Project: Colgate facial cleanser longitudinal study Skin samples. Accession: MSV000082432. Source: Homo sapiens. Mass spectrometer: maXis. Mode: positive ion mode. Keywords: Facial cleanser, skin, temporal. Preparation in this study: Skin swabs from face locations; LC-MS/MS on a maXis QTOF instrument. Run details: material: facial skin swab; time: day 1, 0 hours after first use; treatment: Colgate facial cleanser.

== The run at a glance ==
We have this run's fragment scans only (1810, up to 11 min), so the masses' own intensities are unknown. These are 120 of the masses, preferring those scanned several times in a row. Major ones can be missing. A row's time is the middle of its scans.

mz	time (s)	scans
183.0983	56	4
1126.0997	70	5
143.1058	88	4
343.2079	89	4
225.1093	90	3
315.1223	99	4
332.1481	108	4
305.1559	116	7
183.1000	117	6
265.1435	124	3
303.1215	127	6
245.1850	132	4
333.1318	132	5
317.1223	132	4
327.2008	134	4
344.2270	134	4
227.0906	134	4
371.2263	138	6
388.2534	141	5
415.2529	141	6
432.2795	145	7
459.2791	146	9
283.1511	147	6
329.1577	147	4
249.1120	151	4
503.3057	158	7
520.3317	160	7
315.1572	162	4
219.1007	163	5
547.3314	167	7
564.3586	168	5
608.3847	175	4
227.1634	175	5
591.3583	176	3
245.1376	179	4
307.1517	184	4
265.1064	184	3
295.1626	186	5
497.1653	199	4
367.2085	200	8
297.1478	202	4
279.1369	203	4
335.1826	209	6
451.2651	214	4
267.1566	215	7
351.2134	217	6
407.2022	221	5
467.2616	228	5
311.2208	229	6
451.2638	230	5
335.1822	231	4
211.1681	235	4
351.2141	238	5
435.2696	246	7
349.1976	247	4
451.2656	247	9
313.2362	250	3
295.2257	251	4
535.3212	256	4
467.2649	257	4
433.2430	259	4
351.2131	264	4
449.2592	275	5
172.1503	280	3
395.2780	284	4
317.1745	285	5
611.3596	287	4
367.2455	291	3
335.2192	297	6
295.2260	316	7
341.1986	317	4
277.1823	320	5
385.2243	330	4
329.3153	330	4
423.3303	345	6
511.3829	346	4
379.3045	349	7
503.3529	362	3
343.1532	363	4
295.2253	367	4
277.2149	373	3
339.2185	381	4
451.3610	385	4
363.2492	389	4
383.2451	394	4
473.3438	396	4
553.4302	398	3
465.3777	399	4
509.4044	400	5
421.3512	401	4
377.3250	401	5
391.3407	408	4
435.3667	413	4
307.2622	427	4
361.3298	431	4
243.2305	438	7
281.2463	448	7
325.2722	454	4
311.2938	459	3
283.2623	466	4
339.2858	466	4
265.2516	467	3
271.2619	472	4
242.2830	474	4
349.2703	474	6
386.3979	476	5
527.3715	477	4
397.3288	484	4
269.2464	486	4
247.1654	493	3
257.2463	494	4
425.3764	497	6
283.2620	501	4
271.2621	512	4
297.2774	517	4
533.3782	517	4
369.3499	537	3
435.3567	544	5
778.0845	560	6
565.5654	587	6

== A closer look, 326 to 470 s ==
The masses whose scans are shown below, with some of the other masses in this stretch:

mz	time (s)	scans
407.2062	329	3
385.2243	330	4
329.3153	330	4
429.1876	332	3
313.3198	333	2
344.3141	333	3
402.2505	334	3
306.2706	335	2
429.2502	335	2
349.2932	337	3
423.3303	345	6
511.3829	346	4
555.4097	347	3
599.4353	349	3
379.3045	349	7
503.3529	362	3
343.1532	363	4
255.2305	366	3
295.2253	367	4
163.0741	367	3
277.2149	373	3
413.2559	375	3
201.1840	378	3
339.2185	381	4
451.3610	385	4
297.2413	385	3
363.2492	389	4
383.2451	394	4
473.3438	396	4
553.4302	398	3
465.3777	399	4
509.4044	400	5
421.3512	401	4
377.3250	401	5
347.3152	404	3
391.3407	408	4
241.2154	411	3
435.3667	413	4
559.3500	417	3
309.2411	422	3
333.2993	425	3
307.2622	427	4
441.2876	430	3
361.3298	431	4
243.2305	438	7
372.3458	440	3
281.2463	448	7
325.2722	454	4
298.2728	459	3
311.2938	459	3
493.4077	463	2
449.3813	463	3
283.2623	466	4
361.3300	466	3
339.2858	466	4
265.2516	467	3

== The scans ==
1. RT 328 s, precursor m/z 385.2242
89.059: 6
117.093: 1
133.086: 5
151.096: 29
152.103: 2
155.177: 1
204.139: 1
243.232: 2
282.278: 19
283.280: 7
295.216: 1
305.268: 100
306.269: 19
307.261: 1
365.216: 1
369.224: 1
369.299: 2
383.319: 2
Precursor loses SO3 to 305.268. Tentatively 2-[2-(2-undecoxyethoxy)ethoxy]ethyl hydrogen sulfate, CCCCCCCCCCCOCCOCCOCCOS(=O)(=O)O or a related isomer (C17H36O7S, [M+H]+). Class: Organic sulfuric acids and derivatives. This scan alone may not settle the call.

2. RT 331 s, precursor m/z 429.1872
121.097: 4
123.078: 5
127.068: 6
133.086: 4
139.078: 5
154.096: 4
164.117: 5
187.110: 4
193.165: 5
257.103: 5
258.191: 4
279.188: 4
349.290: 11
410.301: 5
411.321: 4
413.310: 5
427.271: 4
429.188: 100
Comes out with scan 1, and the two masses fit one molecule, C17H36O7S, as [M+H]+ there and [M+2Na-H]+ here. Without that clue: Peaks explained: 257.103 C12H17O6+, 123.078 C6H12NaO+. Tentative composition C22H30NaO7+.

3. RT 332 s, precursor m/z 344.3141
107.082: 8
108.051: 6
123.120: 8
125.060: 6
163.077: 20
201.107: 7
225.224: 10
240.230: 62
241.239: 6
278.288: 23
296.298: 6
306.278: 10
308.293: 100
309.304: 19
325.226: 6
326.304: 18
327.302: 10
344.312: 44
Precursor loses H2O to 326.304, 2 H2O to 308.293. Fragments: 326.304 C20H40NO2+, 308.293 C20H38NO+, 125.060 C7H9O2+. Ion C20H42NO3+, likely [M+H]+ of C20H41NO3; structure open.

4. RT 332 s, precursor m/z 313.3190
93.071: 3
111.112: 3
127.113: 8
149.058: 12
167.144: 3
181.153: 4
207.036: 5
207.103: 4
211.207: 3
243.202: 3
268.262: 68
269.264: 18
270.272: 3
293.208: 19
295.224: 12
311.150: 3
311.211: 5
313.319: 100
Precursor loses C2H7N to 268.262. Tentative composition C19H41N2O+. This scan alone may not settle the call.

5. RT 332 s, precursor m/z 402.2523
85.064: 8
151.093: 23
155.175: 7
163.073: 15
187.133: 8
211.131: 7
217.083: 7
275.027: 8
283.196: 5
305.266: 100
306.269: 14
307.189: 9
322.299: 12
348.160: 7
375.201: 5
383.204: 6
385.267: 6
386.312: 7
Comes out with scan 1, and together they fit one molecule, C17H36O7S, as [M+H]+ there and [M+NH4]+ here. So this ion is probably C17H40NO7S+.
Possible structures for C17H36O7S [M+NH4]+ (probability): 2-[2-(2-undecoxyethoxy)ethoxy]ethyl hydrogen sulfate, CCCCCCCCCCCOCCOCCOCCOS(=O)(=O)O 34%; none of these 66%

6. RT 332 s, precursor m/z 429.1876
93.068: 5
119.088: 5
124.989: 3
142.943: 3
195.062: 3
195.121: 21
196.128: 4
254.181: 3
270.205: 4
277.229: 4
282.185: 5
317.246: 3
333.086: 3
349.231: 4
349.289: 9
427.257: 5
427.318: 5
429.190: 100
Elutes with scan 1, and together they fit one molecule, C17H36O7S, as [M+H]+ there and [M+2Na-H]+ here. From this scan alone: Tentative composition C22H30NaO7+. This scan alone may not settle the call.

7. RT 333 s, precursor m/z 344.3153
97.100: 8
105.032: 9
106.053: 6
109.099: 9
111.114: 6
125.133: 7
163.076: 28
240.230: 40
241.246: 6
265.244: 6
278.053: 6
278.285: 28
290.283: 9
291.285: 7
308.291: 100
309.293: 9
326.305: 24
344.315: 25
Precursor loses H2O to 326.305. Peaks explained: 326.305 C20H40NO2+, 290.283 C20H36N+, 278.285 C19H36N+, 240.230 C15H30NO+. Composition C20H42NO3+; not identified further.

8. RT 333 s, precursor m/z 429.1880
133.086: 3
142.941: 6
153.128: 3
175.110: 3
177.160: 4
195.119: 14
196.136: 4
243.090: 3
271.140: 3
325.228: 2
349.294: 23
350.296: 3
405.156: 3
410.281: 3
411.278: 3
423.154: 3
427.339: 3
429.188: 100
Appears at about the same time as scan 1, and together they fit one molecule, C17H36O7S, as [M+H]+ there and [M+2Na-H]+ here. Without that clue: Tentative composition C22H30NaO7+. This scan alone may not settle the call.

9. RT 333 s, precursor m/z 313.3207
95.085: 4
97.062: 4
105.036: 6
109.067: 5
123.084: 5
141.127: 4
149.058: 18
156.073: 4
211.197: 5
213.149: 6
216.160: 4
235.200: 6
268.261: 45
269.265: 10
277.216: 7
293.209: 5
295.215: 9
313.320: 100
Assigned product ions: 268.261 C17H34NO+, 141.127 C9H17O+, 95.085 C7H11+. Tentative composition C19H41N2O+.

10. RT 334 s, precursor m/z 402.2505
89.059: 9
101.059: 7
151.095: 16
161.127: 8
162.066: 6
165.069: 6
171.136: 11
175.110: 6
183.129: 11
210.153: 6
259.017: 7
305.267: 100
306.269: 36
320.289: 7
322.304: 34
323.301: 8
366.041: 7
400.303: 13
Elutes with scan 1, and the two masses fit one molecule, C17H36O7S, as [M+H]+ there and [M+NH4]+ here. That would make the ion C17H40NO7S+.
Possible structures for C17H36O7S [M+NH4]+ (probability): 2-[2-(2-undecoxyethoxy)ethoxy]ethyl hydrogen sulfate, CCCCCCCCCCCOCCOCCOCCOS(=O)(=O)O 34%; none of these 66%

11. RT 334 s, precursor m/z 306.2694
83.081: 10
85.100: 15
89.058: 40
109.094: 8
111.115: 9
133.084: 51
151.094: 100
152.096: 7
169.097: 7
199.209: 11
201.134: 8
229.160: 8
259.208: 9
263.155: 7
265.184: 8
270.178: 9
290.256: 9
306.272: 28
Fragments with one fitting formula: 89.058 C4H9O2+, 85.100 C6H13+. Commonly read as 89.058 (polyethylene glycol unit), though other structures fit. No formula scored well. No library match.

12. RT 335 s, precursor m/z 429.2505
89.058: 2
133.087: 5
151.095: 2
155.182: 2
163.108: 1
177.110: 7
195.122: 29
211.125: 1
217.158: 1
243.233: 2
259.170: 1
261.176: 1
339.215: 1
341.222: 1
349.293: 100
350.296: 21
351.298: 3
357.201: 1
Precursor loses SO3 to 349.293. Assigned product ions: 349.293 C19H41O5+, 195.122 C8H19O5+. Tentatively CCCCCCCCCCCOCCOCCOCCOCCOS(=O)(=O)O or a related isomer (C19H40O8S, [M+H]+). Class: Organic sulfuric acids and derivatives.

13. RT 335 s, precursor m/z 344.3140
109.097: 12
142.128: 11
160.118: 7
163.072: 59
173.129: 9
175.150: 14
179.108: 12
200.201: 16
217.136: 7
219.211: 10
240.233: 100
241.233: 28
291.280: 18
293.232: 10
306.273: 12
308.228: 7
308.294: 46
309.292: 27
Precursor loses 2 H2O to 308.294. Fragments: 308.294 C20H38NO+, 240.233 C15H30NO+, 200.201 C12H26NO+. Tentative composition C20H42NO3+. Some main peaks are unassigned, so the spectrum may be mixed.

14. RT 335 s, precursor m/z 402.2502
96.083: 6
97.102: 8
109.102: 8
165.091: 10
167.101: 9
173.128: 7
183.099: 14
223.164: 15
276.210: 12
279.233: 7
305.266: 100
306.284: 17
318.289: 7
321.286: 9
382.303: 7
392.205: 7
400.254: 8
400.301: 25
Appears at about the same time as scan 1, and together they fit one molecule, C17H36O7S, as [M+H]+ there and [M+NH4]+ here. That would make the ion C17H40NO7S+.
Possible structures for C17H36O7S [M+NH4]+ (probability): 2-[2-(2-undecoxyethoxy)ethoxy]ethyl hydrogen sulfate, CCCCCCCCCCCOCCOCCOCCOS(=O)(=O)O 34%; none of these 66%

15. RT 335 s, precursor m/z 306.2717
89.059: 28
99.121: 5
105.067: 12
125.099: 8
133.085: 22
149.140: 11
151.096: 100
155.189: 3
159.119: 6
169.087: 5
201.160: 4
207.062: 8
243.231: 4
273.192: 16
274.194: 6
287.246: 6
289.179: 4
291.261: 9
Tentative composition C17H37O4+. The selected precursor is its M+1 isotope peak.

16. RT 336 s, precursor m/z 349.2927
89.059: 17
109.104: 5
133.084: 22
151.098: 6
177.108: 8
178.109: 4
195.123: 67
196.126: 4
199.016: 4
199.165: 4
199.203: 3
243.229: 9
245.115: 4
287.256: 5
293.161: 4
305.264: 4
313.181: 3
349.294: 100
Ion C19H41O5+, likely [M+H]+ of C19H40O5; structure open. This scan alone may not settle the call.
Possible structures for C19H40O5 [M+H]+ (probability): 2-[2-[2-(2-undecoxyethoxy)ethoxy]ethoxy]ethanol, CCCCCCCCCCCOCCOCCOCCOCCO 31%; 2-[2-[2-[2-(3-methyldecoxy)ethoxy]ethoxy]ethoxy]ethanol, CCCCCCCC(C)CCOCCOCCOCCOCCO 5%; 2-[2-[2-[2-(2-methyldecoxy)ethoxy]ethoxy]ethoxy]ethanol, CCCCCCCCC(C)COCCOCCOCCOCCO 5%; 2-[2-[2-[2-(7-methyldecoxy)ethoxy]ethoxy]ethoxy]ethanol, CCCC(C)CCCCCCOCCOCCOCCOCCO 3%; none of these 56%

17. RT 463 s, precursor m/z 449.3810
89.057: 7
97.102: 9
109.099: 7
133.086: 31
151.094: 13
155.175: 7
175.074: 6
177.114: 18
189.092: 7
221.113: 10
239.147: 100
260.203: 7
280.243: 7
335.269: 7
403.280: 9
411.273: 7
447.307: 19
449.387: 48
Ion C25H53O6+, likely [M+H]+ of C25H52O6; structure open. This scan alone may not settle the call.
Possible structures for C25H52O6 [M+H]+ (probability): CCCCCCCCCCCCCCCOCCOCCOCCOCCOCCO 31%; CCCCCCCCOCCOCCOCCOCCOCCOCCCCCCC 6%; CCCCCCCCCCOCCOCCOCCOCCOCCOCCCCC 5%; none of these 58%

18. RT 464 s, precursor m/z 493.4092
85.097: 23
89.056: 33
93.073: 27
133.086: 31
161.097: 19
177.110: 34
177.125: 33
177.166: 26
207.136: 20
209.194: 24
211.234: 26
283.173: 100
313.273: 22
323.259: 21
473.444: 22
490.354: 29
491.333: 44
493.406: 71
Fragments: 283.173 C12H27O7+, 161.097 C11H13O+. Tentative composition C27H57O7+. Some main peaks are unassigned, so the spectrum may be mixed.

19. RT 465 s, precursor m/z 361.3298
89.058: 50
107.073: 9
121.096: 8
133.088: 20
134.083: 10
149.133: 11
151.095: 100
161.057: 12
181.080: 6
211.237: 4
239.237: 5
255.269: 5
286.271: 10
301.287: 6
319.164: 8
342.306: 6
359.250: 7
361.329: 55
Composition C21H45O4+; not identified further. This scan alone may not settle the call.

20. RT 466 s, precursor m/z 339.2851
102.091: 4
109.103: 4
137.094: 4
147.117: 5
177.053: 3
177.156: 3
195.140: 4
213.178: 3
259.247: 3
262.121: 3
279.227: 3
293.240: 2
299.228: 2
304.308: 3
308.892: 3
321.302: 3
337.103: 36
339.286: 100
Composition C19H40NaO3+; not identified further. This ion alone may not settle the call.

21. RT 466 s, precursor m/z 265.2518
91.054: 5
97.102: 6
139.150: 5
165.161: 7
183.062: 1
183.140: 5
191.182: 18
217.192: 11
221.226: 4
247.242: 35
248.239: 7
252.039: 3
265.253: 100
Precursor loses H2O to 247.242. Fragment formulas: 247.242 C18H31+, 97.102 C7H13+. Ion C18H33O+, likely [M+H]+ of C18H32O; structure open.

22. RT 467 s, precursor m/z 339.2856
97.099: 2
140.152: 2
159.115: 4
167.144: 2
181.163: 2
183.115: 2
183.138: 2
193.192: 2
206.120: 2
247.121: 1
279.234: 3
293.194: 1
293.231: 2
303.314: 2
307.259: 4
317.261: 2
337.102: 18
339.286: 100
Precursor loses CH4O to 307.259. Tentative composition C21H39O3+. This scan alone may not settle the call.

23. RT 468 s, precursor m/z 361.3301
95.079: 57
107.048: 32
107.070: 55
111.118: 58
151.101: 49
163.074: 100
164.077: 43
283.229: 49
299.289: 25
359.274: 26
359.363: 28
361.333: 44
Composition C21H45O4+; not identified further. This scan alone may not settle the call.

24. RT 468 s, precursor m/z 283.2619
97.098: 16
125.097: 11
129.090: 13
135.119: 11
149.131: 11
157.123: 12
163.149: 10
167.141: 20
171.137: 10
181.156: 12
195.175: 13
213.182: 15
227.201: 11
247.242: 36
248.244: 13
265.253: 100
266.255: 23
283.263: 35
Precursor loses H2O to 265.253, 2 H2O to 247.242, C4H8 to 227.201. Composition C18H35O2+; not identified further. This scan alone may not settle the call.

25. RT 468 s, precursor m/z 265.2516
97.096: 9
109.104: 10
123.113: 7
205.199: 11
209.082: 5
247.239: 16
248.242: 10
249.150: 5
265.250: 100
Tentative composition C18H33O+.

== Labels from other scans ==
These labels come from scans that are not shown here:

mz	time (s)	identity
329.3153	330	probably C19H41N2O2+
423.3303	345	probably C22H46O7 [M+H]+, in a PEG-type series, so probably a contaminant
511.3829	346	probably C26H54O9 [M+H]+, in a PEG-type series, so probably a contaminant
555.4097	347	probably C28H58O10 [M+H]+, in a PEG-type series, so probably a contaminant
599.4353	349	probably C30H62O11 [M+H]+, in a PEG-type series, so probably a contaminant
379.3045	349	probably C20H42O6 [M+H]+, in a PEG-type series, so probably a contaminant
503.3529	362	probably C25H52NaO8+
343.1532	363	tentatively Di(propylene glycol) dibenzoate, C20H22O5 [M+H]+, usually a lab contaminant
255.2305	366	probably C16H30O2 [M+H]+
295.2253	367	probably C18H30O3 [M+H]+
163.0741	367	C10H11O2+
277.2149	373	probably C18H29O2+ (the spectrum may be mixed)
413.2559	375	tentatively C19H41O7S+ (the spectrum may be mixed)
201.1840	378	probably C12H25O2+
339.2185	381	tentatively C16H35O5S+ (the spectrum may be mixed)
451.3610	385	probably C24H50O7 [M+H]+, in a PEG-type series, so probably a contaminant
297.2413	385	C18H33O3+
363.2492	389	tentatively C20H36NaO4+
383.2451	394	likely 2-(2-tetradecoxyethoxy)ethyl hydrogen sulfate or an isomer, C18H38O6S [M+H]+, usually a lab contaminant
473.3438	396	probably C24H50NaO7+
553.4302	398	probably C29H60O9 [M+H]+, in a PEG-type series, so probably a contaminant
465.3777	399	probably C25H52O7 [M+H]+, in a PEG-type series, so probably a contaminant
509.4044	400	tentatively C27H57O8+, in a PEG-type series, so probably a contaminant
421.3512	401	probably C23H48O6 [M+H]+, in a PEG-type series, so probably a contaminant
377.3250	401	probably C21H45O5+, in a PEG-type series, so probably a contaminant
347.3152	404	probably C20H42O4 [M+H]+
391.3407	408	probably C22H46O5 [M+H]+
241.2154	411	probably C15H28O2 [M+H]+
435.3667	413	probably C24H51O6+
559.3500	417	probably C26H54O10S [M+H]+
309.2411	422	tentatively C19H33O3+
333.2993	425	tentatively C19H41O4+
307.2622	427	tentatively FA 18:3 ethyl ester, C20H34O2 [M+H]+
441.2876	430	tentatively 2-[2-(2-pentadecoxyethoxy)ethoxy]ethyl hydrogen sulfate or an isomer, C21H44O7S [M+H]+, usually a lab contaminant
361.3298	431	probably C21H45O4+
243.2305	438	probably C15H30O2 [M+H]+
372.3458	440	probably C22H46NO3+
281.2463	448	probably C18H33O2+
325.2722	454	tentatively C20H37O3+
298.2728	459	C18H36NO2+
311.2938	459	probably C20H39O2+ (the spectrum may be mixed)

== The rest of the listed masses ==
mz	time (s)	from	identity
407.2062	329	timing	probably [M+Na]+ of the molecule that gives 385.2243 (C17H36O7S), usually a lab contaminant
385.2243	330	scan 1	tentatively 2-[2-(2-undecoxyethoxy)ethoxy]ethyl hydrogen sulfate or an isomer, C17H36O7S [M+H]+, usually a lab contaminant
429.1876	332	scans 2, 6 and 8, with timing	tentatively C22H30NaO7+, though it may just be [M+2Na-H]+ of the molecule that gives 385.2243 (C17H36O7S), usually a lab contaminant
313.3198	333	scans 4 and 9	tentatively C19H41N2O+
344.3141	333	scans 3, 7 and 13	probably C20H41NO3 [M+H]+
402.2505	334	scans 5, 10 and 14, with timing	probably [M+NH4]+ of the molecule that gives 385.2243 (C17H36O7S), usually a lab contaminant
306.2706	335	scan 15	perhaps an isotope peak of C17H37O4+
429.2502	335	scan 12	tentatively CCCCCCCCCCCOCCOCCOCCOCCOS(=O)(=O)O or an isomer, C19H40O8S [M+H]+, usually a lab contaminant
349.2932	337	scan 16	probably C19H40O5 [M+H]+
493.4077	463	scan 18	tentatively C27H57O7+ (the spectrum may be mixed), in a PEG-type series, so probably a contaminant
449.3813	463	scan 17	probably C25H52O6 [M+H]+, in a PEG-type series, so probably a contaminant
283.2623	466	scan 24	probably C18H35O2+
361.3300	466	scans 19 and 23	probably C21H45O4+, in a PEG-type series, so probably a contaminant
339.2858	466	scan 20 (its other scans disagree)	probably C19H40NaO3+
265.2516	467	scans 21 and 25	probably C18H32O [M+H]+, in a PEG-type series, so probably a contaminant

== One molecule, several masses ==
- At 330 s, 3 masses probably come from one molecule, tentatively 2-[2-(2-undecoxyethoxy)ethoxy]ethyl hydrogen sulfate or an isomer (C17H36O7S), usually a lab contaminant: 385.2243 [M+H]+, 407.2062 [M+Na]+ and 402.2505 [M+NH4]+.